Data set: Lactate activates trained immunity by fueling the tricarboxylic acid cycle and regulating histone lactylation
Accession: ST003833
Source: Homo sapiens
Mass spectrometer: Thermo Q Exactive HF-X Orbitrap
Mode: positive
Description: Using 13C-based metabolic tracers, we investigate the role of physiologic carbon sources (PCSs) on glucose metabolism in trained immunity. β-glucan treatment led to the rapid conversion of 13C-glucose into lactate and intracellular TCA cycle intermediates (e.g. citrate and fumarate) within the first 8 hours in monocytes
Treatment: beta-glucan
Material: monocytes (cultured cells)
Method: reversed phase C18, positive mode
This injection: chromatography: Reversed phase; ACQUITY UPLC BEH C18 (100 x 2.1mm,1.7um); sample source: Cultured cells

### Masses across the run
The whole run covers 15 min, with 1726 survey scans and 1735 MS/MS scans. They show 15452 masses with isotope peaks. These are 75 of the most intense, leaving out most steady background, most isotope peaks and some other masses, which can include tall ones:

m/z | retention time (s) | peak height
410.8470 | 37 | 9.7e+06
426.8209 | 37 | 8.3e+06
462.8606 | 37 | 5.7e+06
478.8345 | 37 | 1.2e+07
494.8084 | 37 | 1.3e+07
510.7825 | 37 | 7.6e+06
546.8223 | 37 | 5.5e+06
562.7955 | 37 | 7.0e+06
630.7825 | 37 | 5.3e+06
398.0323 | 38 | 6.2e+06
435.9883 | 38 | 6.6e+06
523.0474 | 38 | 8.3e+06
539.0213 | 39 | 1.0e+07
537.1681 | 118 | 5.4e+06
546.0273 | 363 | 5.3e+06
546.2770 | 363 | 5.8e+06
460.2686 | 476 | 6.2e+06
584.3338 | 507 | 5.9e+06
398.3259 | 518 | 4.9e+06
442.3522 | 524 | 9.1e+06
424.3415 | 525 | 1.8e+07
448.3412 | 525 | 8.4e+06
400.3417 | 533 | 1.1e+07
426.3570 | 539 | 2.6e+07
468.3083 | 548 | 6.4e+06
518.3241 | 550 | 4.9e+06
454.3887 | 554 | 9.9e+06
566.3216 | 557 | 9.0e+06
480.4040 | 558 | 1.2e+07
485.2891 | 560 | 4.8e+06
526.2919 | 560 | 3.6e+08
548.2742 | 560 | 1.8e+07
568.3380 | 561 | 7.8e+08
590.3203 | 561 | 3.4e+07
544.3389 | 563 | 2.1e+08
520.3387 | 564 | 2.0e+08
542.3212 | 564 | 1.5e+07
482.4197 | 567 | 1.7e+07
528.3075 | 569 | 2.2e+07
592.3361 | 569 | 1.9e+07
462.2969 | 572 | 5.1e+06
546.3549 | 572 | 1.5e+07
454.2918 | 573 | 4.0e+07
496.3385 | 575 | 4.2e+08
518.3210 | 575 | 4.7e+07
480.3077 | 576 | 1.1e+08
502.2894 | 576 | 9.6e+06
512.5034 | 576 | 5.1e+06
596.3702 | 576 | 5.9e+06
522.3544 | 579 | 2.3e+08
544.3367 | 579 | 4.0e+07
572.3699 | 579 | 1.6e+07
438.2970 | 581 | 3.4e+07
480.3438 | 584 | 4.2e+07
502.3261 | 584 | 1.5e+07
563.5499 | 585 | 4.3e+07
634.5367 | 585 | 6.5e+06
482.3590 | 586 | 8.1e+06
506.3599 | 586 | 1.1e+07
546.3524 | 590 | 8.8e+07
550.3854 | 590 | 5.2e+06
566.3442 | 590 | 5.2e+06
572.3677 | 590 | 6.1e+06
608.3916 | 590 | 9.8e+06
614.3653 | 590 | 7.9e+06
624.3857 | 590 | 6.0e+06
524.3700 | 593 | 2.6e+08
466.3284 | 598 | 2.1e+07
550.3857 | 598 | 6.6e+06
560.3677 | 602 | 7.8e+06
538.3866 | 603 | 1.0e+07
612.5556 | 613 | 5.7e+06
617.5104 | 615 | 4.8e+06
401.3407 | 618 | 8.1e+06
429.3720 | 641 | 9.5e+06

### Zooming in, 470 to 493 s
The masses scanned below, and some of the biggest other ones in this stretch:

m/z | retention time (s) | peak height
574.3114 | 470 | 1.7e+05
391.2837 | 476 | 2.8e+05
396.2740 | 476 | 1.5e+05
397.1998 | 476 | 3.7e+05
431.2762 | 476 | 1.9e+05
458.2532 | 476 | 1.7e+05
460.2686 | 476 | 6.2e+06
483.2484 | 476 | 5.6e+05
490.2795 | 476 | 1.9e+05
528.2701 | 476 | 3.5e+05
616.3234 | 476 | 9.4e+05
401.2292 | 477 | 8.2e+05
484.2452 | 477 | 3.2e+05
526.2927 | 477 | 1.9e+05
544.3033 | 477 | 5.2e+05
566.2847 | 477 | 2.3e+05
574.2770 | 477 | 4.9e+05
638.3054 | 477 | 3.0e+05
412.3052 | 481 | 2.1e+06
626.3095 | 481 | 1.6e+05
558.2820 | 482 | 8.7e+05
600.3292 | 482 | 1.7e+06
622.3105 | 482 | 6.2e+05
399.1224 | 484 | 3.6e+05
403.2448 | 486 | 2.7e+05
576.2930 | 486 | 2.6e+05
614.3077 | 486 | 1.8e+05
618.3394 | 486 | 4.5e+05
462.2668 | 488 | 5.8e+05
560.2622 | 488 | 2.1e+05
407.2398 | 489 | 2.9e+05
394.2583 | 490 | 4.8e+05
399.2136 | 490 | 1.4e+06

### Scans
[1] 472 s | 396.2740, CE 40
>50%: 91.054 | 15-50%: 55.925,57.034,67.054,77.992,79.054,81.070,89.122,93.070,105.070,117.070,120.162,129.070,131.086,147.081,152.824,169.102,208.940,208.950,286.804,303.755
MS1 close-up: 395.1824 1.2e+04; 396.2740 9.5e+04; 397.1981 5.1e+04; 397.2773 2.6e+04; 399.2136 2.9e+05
Tentative composition C22H38NO5+. Estimated probability 0.86.
Peaks: 169.102 C13H13+ | 147.081 C10H11O+ | 131.086 C10H11+ | 129.070 C10H9+ | 117.070 C9H9+ | 105.070 C8H9+ | 93.070 C7H9+ | 91.054 C7H7+ | 81.070 C6H9+ | 79.054 C6H7+ | 67.054 C5H7+ | 57.034 C3H5O+

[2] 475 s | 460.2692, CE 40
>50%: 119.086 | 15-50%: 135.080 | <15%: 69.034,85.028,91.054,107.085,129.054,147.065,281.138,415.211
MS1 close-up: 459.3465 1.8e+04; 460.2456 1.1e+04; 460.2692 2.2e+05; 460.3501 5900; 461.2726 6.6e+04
Precursor ion composition C26H38NO6+; no structure assigned.
Peaks: 415.211 C24H31O6+ | 281.138 C15H21O5+ | 135.080 C9H11O+ | 119.086 C9H11+ | 107.085 C8H11+

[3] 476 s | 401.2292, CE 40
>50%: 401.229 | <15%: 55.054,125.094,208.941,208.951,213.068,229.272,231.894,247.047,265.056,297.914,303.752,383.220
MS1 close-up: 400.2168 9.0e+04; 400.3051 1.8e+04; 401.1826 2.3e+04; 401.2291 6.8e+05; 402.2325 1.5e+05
Tentative composition C22H34NaO5+.

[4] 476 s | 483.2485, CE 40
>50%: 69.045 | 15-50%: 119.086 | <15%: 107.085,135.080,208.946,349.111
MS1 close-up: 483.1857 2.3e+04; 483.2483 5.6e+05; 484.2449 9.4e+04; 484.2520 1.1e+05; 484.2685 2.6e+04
Ranked ion formulas (unconfirmed): C27H35N2O6+, score 0.54. Under C27H35N2O6+: assigned ions: 119.086 C9H11+, 69.045 C3H5N2+. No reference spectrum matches.

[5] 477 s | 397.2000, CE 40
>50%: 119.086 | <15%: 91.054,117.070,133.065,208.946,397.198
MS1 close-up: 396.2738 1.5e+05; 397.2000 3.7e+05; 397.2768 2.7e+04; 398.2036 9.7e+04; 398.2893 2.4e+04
Composition C24H29O5+; not identified further. Estimated probability 0.96.
Chance of each structure for C24H30O6 [M+H-H2O]+: Dimethyldibenzylidene sorbitol, Cc1ccc(C2OC3COC(c4ccc(C)c(C)c4)OC3C(C(O)CO)O2)cc1C (21%) | Cc1ccc(C)c(C2OC3COC(c4cc(C)ccc4C)OC3C(C(O)CO)O2)c1 (7%) | not listed (72%)
Peaks: 397.198 precursor | 119.086 C9H11+ | 91.054 C7H7+

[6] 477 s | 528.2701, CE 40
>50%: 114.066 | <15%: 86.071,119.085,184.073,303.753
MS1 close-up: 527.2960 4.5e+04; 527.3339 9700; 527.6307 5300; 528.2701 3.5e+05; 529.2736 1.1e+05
Small ions: 114.066 C4H8N3O+. Ranked ion formulas (unconfirmed): C28H38N3O7+, score 0.25. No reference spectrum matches.

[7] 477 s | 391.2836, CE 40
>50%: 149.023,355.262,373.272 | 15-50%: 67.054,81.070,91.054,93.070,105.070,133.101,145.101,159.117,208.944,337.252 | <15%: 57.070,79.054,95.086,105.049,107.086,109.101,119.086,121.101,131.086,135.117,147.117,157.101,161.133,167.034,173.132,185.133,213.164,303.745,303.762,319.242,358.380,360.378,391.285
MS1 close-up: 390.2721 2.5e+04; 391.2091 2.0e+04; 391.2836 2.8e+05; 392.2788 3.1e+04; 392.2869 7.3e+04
Composition C24H39O4+; not identified further. Estimated probability 1.00. Likely class: Steroids and steroid derivatives.
Peaks: 391.285 precursor | 373.272 C24H37O3+ | 355.262 C24H35O2+ | 337.252 C24H33O+ | 319.242 C24H31+ | 213.164 C16H21+ | 185.133 C14H17+ | 173.132 C13H17+ | 167.034 C8H7O4+ | 161.133 C12H17+ | 159.117 C12H15+ | 157.101 C12H13+ | 149.023 C8H5O3+ | 147.117 C11H15+ | 145.101 C11H13+ | 135.117 C10H15+ | 133.101 C10H13+ | 131.086 C10H11+ | 121.101 C9H13+ | 119.086 C9H11+ | 109.101 C8H13+ | 107.086 C8H11+ | 105.070 C8H9+ | 95.086 C7H11+ | 93.070 C7H9+ | 91.054 C7H7+ | 81.070 C6H9+ | 79.054 C6H7+ | 67.054 C5H7+ | 57.070 C4H9+

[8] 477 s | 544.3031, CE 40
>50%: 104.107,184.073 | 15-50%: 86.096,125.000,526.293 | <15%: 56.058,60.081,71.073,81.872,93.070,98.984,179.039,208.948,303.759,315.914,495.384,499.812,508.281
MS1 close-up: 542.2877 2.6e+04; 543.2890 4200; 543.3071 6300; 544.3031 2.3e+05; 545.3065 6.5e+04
Neutral losses: H2O to 526.293. Ranked ion formulas (unconfirmed): C27H47NO8P+, score 0.88. If right, neutral C27H46NO8P, [M+H]+. Under C27H47NO8P+: fragment formulas: 526.293 C27H45NO7P+, 508.281 C27H43NO6P+, 208.948 C4H2O8P+, 125.000 C2H6O4P+, 104.107 C5H14NO+, 86.096 C5H12N+, 60.081 C3H10N+. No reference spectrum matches.

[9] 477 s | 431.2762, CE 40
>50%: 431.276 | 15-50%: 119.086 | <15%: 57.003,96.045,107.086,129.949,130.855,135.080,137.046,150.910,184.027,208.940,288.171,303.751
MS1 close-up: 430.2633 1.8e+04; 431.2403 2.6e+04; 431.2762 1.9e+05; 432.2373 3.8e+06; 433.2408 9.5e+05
Small ions: 137.046 C5H5N4O+, 135.080 C9H11O+, 119.086 C9H11+, 107.086 C8H11+, 96.045 C5H6NO+. Ranked ion formulas (unconfirmed): C22H35N6O3+, score 0.11. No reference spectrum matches.

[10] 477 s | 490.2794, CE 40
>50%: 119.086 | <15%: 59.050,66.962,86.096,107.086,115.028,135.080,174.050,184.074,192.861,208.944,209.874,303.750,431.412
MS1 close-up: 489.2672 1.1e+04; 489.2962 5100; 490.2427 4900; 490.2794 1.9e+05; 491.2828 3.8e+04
Small ions: 135.080 C9H11O+, 119.086 C9H11+, 107.086 C8H11+, 86.096 C5H12N+, 59.050 C3H7O+. No confident formula. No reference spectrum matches.

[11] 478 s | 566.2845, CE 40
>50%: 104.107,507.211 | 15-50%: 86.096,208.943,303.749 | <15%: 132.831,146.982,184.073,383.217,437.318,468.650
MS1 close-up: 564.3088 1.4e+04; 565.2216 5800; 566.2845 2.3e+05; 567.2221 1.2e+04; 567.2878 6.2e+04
Neutral losses: C3H9N to 507.211. Small ions: 104.107 C5H14NO+, 86.096 C5H12N+. No confident formula. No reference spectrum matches.

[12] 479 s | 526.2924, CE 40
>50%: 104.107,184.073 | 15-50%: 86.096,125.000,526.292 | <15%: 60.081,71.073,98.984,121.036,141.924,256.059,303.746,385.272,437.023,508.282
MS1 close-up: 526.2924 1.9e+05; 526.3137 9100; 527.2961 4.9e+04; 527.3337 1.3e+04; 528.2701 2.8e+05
Tentative composition C27H45NO7P+. This spectrum alone may not be enough to confirm it. Estimated probability 0.77.
Peaks: 526.292 precursor | 508.282 C27H43NO6P+ | 125.000 C2H6O4P+ | 104.107 C5H14NO+ | 98.984 H4O4P+ | 86.096 C5H12N+ | 60.081 C3H10N+

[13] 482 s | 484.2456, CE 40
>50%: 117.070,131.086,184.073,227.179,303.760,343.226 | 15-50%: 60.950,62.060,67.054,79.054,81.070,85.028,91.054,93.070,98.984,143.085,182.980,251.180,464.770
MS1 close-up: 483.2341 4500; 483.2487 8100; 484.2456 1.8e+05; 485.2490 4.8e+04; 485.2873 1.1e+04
Tentative composition C24H39NO7P+. Estimated probability 0.73.
Peaks: 343.226 C22H31O3+ | 251.180 C19H23+ | 227.179 C17H23+ | 143.085 C11H11+ | 131.086 C10H11+ | 117.070 C9H9+ | 98.984 H4O4P+ | 93.070 C7H9+ | 91.054 C7H7+ | 85.028 C4H5O2+ | 81.070 C6H9+ | 79.054 C6H7+ | 67.054 C5H7+ | 62.060 C2H8NO+

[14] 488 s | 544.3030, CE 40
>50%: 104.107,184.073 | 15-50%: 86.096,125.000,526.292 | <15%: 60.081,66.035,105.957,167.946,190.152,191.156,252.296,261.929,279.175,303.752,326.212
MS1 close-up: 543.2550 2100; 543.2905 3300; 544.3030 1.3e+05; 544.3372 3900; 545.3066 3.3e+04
Ion C27H47NO8P+; neutral C27H46NO8P, RDBE 6; structure open.
Peaks: 526.292 C27H45NO7P+ | 125.000 C2H6O4P+ | 104.107 C5H14NO+ | 86.096 C5H12N+ | 60.081 C3H10N+

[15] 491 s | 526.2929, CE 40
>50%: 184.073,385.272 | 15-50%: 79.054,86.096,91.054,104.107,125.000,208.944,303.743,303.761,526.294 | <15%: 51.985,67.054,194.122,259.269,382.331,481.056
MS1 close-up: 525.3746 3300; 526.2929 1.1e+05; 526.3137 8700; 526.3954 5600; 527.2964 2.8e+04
Tentative composition C27H45NO7P+. Estimated probability 0.56.
Peaks: 526.294 precursor | 385.272 C25H37O3+ | 125.000 C2H6O4P+ | 104.107 C5H14NO+ | 91.054 C7H7+ | 86.096 C5H12N+ | 79.054 C6H7+ | 67.054 C5H7+

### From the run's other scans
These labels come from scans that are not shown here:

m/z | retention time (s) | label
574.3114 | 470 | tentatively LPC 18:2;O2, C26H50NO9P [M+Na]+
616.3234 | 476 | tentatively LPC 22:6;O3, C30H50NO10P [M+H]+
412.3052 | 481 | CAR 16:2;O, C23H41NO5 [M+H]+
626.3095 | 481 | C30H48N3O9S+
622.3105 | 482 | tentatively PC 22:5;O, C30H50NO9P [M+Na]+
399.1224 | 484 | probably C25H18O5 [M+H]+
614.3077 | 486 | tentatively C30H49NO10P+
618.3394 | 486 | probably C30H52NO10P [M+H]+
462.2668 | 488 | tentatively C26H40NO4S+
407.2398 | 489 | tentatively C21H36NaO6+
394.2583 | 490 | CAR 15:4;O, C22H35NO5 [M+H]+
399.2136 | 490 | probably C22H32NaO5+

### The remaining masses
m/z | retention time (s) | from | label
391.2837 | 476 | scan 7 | C24H39O4+
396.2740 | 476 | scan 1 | tentatively C22H38NO5+
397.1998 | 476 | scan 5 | C24H29O5+
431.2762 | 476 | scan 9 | unassigned
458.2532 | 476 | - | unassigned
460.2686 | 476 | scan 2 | C26H38NO6+
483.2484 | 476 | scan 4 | unassigned
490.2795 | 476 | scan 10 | unassigned
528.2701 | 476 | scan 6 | unassigned
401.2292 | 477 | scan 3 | tentatively C22H34NaO5+
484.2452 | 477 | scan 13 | tentatively C24H39NO7P+
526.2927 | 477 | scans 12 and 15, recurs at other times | tentatively C27H45NO7P+ (perhaps background, or a peak's tail)
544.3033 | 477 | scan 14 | C27H47NO8P+
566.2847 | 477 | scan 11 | unassigned
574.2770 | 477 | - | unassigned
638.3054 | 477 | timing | probably [M+Na]+ of the molecule that gives 616.3234 (tentatively LPC 22:6;O3)
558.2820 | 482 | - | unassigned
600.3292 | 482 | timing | probably [M+H]+ of the molecule that gives 622.3105 (tentatively PC 22:5;O)
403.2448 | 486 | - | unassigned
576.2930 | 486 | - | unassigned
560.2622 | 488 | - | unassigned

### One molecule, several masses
- At 476 s, 2 masses probably come from one molecule, tentatively LPC 22:6;O3 (C30H50NO10P): 616.3234 [M+H]+ and 638.3054 [M+Na]+.
- At 482 s, 2 masses probably come from one molecule, tentatively PC 22:5;O (C30H50NO9P): 622.3105 [M+Na]+ and 600.3292 [M+H]+.